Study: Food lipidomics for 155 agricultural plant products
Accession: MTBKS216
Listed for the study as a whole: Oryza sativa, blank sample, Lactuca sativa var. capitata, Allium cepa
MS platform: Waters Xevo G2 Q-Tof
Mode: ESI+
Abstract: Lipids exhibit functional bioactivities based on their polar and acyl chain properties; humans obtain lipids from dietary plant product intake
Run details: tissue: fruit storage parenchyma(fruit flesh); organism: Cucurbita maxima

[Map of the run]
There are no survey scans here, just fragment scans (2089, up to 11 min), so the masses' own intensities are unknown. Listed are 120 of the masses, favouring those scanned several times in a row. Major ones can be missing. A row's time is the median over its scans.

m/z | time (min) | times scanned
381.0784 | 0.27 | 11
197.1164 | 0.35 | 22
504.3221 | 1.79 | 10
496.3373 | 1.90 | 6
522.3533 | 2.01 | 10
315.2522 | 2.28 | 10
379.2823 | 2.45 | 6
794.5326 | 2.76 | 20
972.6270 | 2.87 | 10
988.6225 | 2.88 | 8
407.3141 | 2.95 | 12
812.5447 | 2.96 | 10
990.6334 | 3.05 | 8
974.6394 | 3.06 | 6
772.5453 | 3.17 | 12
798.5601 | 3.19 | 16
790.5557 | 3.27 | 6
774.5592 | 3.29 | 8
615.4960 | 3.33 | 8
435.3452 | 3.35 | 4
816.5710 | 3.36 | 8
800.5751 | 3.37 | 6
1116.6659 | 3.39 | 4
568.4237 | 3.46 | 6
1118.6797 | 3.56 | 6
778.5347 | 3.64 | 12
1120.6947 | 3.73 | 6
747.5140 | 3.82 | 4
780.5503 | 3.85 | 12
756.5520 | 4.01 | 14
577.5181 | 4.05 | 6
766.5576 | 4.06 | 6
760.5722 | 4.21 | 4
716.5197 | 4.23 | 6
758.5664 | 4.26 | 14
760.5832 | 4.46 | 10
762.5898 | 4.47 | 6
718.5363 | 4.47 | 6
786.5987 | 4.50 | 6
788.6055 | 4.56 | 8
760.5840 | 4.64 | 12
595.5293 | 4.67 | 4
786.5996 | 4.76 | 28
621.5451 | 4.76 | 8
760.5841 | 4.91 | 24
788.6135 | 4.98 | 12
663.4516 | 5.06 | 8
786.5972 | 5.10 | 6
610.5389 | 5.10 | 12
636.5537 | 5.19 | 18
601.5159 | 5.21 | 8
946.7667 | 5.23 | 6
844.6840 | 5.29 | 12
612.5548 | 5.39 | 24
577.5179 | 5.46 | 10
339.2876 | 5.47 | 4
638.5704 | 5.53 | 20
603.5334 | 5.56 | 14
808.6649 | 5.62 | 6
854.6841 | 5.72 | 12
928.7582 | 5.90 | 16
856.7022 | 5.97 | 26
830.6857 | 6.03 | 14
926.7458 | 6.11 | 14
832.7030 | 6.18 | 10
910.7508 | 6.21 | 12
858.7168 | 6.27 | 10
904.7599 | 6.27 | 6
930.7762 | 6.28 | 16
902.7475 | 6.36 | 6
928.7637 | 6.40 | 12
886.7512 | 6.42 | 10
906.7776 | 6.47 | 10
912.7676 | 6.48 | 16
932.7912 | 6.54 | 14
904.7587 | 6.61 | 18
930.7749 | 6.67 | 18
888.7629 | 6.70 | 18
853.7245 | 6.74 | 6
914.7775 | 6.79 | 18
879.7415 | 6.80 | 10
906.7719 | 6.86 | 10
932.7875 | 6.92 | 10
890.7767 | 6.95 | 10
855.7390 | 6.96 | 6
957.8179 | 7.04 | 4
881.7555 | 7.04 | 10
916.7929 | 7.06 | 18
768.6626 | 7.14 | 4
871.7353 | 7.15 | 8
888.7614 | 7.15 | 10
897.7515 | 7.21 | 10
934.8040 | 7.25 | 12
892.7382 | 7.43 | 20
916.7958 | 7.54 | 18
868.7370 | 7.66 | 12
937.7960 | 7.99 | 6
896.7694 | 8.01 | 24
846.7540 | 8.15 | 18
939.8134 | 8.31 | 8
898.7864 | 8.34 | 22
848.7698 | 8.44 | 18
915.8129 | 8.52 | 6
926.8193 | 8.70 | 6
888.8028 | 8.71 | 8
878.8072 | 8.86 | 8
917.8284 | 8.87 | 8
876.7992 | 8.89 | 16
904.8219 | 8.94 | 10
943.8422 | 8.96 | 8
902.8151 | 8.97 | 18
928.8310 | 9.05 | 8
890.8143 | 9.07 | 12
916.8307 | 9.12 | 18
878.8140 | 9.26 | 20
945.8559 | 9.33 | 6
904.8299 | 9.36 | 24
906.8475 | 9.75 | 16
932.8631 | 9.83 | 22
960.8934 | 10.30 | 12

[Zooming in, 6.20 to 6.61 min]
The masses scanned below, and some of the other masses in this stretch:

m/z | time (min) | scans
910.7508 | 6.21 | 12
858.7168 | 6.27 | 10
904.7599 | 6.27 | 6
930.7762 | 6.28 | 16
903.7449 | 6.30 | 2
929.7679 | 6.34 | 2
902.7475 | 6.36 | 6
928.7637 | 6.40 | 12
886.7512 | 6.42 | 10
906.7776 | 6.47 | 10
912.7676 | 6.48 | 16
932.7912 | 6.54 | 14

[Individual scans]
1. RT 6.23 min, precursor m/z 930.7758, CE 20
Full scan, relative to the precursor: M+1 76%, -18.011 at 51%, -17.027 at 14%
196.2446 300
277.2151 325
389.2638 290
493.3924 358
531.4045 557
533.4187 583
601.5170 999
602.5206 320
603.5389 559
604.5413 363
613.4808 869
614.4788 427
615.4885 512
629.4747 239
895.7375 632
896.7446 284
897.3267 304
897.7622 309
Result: Ion formula probably C57H104NO8+.
Fragment ions: m/z 277.2151 C18H29O2+; m/z 493.3924 C33H51NO2+•; m/z 531.4045 C33H55O5+; m/z 533.4187 C33H57O5+; m/z 601.5170 C39H69O4+; m/z 603.5389 C39H71O4+; m/z 604.5413 C39H72O4+•; m/z 613.4808 C39H65O5+; m/z 614.4788 C38H64NO5+; m/z 615.4885 C38H65NO5+•; m/z 629.4747 C39H65O6+; m/z 895.7375 C57H99O7+ (H2O + NH3 lost); m/z 896.7446 C57H100O7+•

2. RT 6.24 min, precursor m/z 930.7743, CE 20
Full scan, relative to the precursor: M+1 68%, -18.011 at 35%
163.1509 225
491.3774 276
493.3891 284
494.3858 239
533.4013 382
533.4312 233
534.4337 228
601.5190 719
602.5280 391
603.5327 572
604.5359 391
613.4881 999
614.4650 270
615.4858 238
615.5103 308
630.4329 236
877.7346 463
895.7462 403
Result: Ion formula probably C57H104NO8+. A better scan would help confirm this.
Fragment ions: m/z 491.3774 C33H49NO2+•; m/z 493.3891 C30H53O5+; m/z 494.3858 C29H52NO5+; m/z 533.4013 C29H57O8+; m/z 534.4337 C29H60NO7+; m/z 601.5190 C39H69O4+; m/z 602.5280 C39H70O4+•; m/z 603.5327 C39H71O4+; m/z 614.4650 C34H64NO8+; m/z 877.7346 C53H99NO8+•

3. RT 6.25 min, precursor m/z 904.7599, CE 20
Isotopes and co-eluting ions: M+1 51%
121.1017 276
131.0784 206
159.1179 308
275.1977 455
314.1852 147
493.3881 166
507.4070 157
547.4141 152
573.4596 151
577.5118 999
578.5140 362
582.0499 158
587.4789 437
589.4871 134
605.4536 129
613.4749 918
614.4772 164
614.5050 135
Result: By mass alone: 159.1179 C12H15+, 121.1017 C9H13+.

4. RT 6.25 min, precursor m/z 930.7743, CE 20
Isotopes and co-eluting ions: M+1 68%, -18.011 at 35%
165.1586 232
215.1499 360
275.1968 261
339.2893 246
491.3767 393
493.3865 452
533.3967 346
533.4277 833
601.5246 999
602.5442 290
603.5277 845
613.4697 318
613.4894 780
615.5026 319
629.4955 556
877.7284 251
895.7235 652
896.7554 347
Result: Ion formula probably C57H104NO8+. A better scan would help confirm this.
Fragment ions: m/z 339.2893 C21H39O3+; m/z 491.3767 C33H49NO2+•; m/z 493.3865 C30H53O5+; m/z 613.4697 C35H65O8+; m/z 615.5026 C39H67O5+; m/z 629.4955 C36H69O8+; m/z 877.7284 C57H97O6+ (2 H2O + NH3 lost)

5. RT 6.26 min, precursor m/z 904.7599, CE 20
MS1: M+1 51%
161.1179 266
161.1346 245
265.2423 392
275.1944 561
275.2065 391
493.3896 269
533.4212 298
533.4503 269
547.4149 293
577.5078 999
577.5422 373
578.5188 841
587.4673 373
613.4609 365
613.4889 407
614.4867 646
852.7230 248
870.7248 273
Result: By mass alone: 161.1179 C8H17O3+.

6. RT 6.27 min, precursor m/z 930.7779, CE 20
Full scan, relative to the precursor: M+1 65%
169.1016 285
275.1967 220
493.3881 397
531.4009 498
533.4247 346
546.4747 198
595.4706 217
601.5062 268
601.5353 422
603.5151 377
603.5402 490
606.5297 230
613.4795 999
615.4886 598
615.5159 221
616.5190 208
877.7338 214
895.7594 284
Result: Ion formula probably C57H104NO8+. A better scan would help confirm this.
Fragment ions: m/z 169.1016 C13H13+; m/z 493.3881 C30H53O5+; m/z 531.4009 C33H55O5+; m/z 546.4747 C31H64NO6+; m/z 601.5062 C35H69O7+; m/z 606.5297 C34H72NO7+; m/z 613.4795 C39H65O5+; m/z 615.4886 C38H65NO5+•; m/z 615.5159 C36H71O7+; m/z 616.5190 C35H70NO7+; m/z 877.7338 C57H97O6+ (2 H2O + NH3 lost); m/z 895.7594 C57H101NO6+•

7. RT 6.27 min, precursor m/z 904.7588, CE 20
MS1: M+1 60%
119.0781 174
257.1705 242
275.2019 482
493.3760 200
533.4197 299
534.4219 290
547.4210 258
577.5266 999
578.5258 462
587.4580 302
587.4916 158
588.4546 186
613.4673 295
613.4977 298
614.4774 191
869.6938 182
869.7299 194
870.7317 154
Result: No annotation.

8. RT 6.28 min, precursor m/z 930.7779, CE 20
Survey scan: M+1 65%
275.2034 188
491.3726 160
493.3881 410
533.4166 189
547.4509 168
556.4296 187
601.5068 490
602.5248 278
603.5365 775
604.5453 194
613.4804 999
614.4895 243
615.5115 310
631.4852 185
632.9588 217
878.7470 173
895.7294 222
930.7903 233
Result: Ion formula probably C57H104NO8+. A better scan would help confirm this.
Fragment ions: m/z 491.3726 C30H51O5+; m/z 493.3881 C30H53O5+; m/z 533.4166 C33H57O5+; m/z 602.5248 C39H70O4+•; m/z 603.5365 C39H71O4+; m/z 604.5453 C39H72O4+•; m/z 613.4804 C39H65O5+; m/z 614.4895 C39H66O5+•; m/z 878.7470 C53H100NO8+ (C4H4 lost)

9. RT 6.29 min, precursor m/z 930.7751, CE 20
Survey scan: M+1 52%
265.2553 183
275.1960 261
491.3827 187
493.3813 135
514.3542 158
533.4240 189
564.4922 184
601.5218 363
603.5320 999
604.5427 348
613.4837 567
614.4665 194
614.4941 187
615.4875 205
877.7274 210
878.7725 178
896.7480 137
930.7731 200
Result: Ion formula probably C57H104NO8+. A better scan would help confirm this.
Fragment ions: m/z 493.3813 C37H49+; m/z 564.4922 C39H64O2+•; m/z 601.5218 C39H69O4+; m/z 603.5320 C39H71O4+; m/z 604.5427 C39H72O4+•; m/z 613.4837 C39H65O5+; m/z 614.4665 C34H64NO8+; m/z 614.4941 C39H66O5+•; m/z 615.4875 C38H65NO5+•; m/z 877.7274 C57H97O6+ (2 H2O + NH3 lost); m/z 896.7480 C57H100O7+•; m/z 930.7731 C57H104NO8+ (precursor)

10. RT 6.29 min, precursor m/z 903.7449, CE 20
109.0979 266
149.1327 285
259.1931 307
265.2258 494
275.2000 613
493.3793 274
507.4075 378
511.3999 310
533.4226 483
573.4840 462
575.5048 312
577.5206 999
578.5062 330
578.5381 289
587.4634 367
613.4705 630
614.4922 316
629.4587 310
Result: Ion formula C55H100NO8+; adduct and structure open. What was isolated is the M+1 isotope of that ion.

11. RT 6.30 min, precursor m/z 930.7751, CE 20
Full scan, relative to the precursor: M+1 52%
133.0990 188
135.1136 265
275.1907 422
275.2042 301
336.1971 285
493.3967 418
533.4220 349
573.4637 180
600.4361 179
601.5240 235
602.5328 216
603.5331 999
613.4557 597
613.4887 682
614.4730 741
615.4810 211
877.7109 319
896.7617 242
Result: Ion formula probably C57H104NO8+. A better scan would help confirm this.
Fragment ions: m/z 336.1971 C22H26NO2+; m/z 533.4220 C33H57O5+; m/z 600.4361 C37H60O6+•; m/z 602.5328 C35H72NO6+; m/z 603.5331 C39H71O4+; m/z 613.4557 C34H63NO8+•; m/z 615.4810 C35H67O8+

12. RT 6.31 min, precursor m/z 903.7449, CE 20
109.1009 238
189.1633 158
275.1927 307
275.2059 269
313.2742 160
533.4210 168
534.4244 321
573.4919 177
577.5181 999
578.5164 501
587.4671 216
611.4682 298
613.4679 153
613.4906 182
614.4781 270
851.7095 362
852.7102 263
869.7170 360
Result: Ion formula C55H100NO8+; adduct and structure open. Likely class: Glycerolipids. What was isolated is the M+1 isotope of that ion.

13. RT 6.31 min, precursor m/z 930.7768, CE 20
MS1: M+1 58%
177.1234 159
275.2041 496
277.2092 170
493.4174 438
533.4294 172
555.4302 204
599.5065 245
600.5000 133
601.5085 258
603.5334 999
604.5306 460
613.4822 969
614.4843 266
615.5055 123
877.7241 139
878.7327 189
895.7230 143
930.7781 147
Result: Ion formula probably C57H104NO8+. A better scan would help confirm this.
Fragment ions: m/z 555.4302 C35H57NO4+•; m/z 599.5065 C39H67O4+; m/z 600.5000 C38H66NO4+; m/z 601.5085 C38H67NO4+•; m/z 603.5334 C39H71O4+; m/z 604.5306 C38H70NO4+; m/z 613.4822 C39H65O5+; m/z 877.7241 C57H97O6+ (2 H2O + NH3 lost); m/z 878.7327 C57H98O6+•; m/z 930.7781 C57H104NO8+ (precursor)

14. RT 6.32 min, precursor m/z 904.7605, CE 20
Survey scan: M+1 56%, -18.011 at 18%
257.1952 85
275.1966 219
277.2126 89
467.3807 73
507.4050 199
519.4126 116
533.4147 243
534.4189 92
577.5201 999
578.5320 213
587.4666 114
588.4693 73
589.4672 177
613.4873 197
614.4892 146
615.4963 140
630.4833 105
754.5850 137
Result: Ion formula probably C55H102NO8+.
Fragment ions: m/z 507.4050 C31H55O5+; m/z 577.5201 C37H69O4+; m/z 587.4666 C37H63O5+; m/z 589.4672 C33H65O8+; m/z 614.4892 C39H66O5+•; m/z 615.4963 C39H67O5+; m/z 630.4833 C39H66O6+•

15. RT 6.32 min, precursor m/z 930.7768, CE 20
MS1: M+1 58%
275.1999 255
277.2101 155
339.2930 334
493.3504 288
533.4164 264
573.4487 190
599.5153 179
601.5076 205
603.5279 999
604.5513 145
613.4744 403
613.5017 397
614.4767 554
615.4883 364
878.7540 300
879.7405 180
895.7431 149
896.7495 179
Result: Ion formula probably C57H104NO8+. A better scan would help confirm this.
Fragment ions: m/z 275.1999 C18H27O2+; m/z 339.2930 C24H37N+•; m/z 493.3504 C29H49O6+; m/z 573.4487 C36H61O5+; m/z 604.5513 C35H74NO6+; m/z 613.4744 C38H63NO5+•; m/z 613.5017 C36H69O7+; m/z 614.4767 C38H64NO5+; m/z 615.4883 C38H65NO5+•; m/z 895.7431 C57H99O7+ (H2O + NH3 lost); m/z 896.7495 C57H100O7+•

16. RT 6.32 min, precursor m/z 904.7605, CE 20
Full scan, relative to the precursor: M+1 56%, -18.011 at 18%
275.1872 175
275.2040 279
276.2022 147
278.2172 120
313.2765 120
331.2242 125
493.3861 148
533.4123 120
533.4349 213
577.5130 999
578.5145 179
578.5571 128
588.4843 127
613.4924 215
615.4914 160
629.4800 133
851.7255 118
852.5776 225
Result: No annotation.

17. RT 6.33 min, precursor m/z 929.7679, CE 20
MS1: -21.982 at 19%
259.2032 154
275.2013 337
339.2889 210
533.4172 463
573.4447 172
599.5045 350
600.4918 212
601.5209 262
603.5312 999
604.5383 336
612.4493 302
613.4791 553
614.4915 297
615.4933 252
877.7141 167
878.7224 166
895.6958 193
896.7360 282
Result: No annotation.

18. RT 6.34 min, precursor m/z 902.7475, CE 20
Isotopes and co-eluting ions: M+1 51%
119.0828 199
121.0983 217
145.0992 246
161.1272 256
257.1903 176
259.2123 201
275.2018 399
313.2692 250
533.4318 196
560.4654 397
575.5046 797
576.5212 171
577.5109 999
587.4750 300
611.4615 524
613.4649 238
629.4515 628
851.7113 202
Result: Ion formula C55H100NO8+; adduct and structure open.

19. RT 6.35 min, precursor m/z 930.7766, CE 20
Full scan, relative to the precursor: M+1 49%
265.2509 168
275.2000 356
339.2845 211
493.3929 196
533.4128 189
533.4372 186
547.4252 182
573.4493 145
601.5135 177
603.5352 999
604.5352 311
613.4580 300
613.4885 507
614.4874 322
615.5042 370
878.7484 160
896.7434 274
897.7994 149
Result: Ion formula probably C57H104NO8+.
Fragment ions: m/z 265.2509 C18H33O+; m/z 275.2000 C18H27O2+; m/z 493.3929 C33H51NO2+•; m/z 547.4252 C33H57NO5+•; m/z 573.4493 C36H61O5+; m/z 603.5352 C39H71O4+; m/z 613.4580 C34H63NO8+•; m/z 614.4874 C39H66O5+•; m/z 878.7484 C53H100NO8+ (C4H4 lost); m/z 896.7434 C57H100O7+•

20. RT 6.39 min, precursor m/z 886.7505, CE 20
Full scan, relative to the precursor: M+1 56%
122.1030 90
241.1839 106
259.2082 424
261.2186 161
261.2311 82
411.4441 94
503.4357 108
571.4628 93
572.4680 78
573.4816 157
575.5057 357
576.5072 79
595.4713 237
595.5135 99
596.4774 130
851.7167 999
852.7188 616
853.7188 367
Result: Ion formula C55H100NO7+; adduct and structure open. Likely class: Glycerolipids.
Fragment ions: m/z 241.1839 C17H23N+•; m/z 503.4357 C32H57NO3+•; m/z 572.4680 C36H62NO4+; m/z 575.5057 C37H67O4+; m/z 596.4774 C39H64O4+•; m/z 851.7167 C55H95O6+ (H2O + NH3 lost); m/z 852.7188 C55H96O6+•; m/z 853.7188 C54H95NO6+•

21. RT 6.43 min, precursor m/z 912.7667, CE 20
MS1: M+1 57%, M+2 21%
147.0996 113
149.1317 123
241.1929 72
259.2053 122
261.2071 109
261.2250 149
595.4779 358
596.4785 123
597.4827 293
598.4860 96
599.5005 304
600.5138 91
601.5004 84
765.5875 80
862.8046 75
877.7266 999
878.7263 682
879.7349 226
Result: Ion formula C57H102NO7+; adduct and structure open. Likely class: Glycerolipids.
Fragment ions: m/z 149.1317 C11H17+; m/z 259.2053 C18H27O+; m/z 261.2071 C14H29O4+; m/z 595.4779 C35H65NO6+•; m/z 599.5005 C39H67O4+; m/z 601.5004 C35H69O7+; m/z 877.7266 C57H97O6+ (H2O + NH3 lost); m/z 878.7263 C56H96NO6+; m/z 879.7349 C56H97NO6+•

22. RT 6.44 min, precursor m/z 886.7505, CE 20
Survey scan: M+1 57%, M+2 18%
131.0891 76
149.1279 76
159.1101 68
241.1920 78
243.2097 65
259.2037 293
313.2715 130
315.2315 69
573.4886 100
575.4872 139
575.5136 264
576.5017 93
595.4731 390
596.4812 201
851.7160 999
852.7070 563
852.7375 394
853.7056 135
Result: Ion formula C55H100NO7+; adduct and structure open.
Fragment ions: m/z 243.2097 C18H27+; m/z 315.2315 C21H31O2+; m/z 573.4886 C37H65O4+; m/z 575.4872 C33H67O7+; m/z 576.5017 C36H66NO4+; m/z 596.4812 C39H64O4+•; m/z 851.7160 C55H95O6+ (H2O + NH3 lost); m/z 852.7070 C54H94NO6+

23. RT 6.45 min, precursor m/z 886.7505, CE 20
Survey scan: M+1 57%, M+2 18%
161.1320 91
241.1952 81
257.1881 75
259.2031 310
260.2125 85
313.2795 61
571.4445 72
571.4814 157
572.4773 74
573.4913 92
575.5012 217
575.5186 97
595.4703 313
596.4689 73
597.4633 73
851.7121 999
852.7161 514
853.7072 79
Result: Ion C55H100NO7+, likely [M+NH4]+ of C55H96O7; structure open.
Fragment ions: m/z 161.1320 C12H17+; m/z 241.1952 C18H25+; m/z 573.4913 C37H65O4+; m/z 575.5012 C37H67O4+; m/z 851.7121 C55H95O6+ (H2O + NH3 lost); m/z 852.7161 C55H96O6+•

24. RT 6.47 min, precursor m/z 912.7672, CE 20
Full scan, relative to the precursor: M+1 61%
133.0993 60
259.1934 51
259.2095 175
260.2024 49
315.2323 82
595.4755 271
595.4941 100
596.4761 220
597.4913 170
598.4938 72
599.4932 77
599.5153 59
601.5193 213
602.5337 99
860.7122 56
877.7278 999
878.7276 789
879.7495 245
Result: Ion formula C57H102NO7+; adduct and structure open. Likely class: Glycerolipids.
Fragment ions: m/z 260.2024 C17H26NO+; m/z 315.2323 C21H31O2+; m/z 595.4755 C39H63O4+; m/z 595.4941 C36H67O6+; m/z 596.4761 C39H64O4+•; m/z 597.4913 C39H65O4+; m/z 601.5193 C39H69O4+; m/z 602.5337 C35H72NO6+; m/z 860.7122 C56H94NO5+; m/z 877.7278 C57H97O6+ (H2O + NH3 lost); m/z 878.7276 C56H96NO6+

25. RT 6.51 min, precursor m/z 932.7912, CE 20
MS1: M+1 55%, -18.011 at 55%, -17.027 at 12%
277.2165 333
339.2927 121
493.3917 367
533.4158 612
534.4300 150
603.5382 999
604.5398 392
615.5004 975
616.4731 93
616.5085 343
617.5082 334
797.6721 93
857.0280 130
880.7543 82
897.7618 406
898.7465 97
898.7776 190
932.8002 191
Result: Ion formula C57H106NO8+; adduct and structure open.
Fragment ions: m/z 277.2165 C18H29O2+; m/z 339.2927 C24H37N+•; m/z 534.4300 C33H58O5+•; m/z 603.5382 C39H71O4+; m/z 615.5004 C39H67O5+; m/z 616.5085 C39H68O5+•; m/z 880.7543 C53H102NO8+ (C4H4 lost); m/z 898.7465 C56H100NO7+; m/z 932.8002 C57H106NO8+ (precursor)

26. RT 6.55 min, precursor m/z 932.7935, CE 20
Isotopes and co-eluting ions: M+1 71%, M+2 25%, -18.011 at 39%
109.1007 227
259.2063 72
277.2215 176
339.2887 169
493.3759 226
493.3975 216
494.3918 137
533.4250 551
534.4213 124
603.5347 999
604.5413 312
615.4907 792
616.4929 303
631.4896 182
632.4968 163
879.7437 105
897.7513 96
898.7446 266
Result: Ion formula C57H106NO8+; adduct and structure open.
Fragment ions: m/z 109.1007 C8H13+; m/z 259.2063 C18H27O+; m/z 339.2887 C21H39O3+; m/z 494.3918 C37H50+•; m/z 603.5347 C39H71O4+; m/z 604.5413 C39H72O4+•; m/z 631.4896 C39H67O6+; m/z 632.4968 C39H68O6+•; m/z 879.7437 C57H99O6+ (2 H2O + NH3 lost); m/z 897.7513 C57H101O7+ (H2O + NH3 lost); m/z 898.7446 C56H100NO7+

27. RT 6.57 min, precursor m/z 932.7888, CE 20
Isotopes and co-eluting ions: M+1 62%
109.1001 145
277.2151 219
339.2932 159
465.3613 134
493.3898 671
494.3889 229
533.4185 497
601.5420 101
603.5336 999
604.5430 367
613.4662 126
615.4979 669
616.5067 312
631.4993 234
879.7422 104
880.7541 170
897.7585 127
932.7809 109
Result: Ion formula C57H106NO8+; adduct and structure open.
Fragment ions: m/z 109.1001 C8H13+; m/z 277.2151 C18H29O2+; m/z 339.2932 C24H37N+•; m/z 465.3613 C31H47NO2+•; m/z 493.3898 C30H53O5+; m/z 494.3889 C37H50+•; m/z 533.4185 C33H57O5+; m/z 601.5420 C36H73O6+; m/z 603.5336 C39H71O4+; m/z 604.5430 C39H72O4+•; m/z 613.4662 C35H65O8+; m/z 615.4979 C39H67O5+; m/z 616.5067 C39H68O5+•; m/z 879.7422 C57H99O6+ (2 H2O + NH3 lost); m/z 897.7585 C57H101O7+ (H2O + NH3 lost); m/z 932.7809 C57H106NO8+ (precursor)

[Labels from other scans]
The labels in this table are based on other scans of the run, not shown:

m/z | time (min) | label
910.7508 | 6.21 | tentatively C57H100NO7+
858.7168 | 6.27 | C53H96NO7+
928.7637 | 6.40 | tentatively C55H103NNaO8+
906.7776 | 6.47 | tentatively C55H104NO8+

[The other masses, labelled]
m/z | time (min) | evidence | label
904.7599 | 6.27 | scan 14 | tentatively C55H102NO8+
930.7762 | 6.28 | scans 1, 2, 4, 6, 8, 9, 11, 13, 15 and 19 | tentatively C57H104NO8+
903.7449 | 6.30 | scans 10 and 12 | perhaps an isotope peak of C55H100NO8+
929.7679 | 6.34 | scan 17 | unknown
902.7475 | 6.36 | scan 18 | probably C55H100NO8+
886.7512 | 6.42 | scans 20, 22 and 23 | probably C55H96O7 [M+NH4]+
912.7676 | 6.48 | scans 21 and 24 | C57H102NO7+
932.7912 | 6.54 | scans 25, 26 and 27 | C57H106NO8+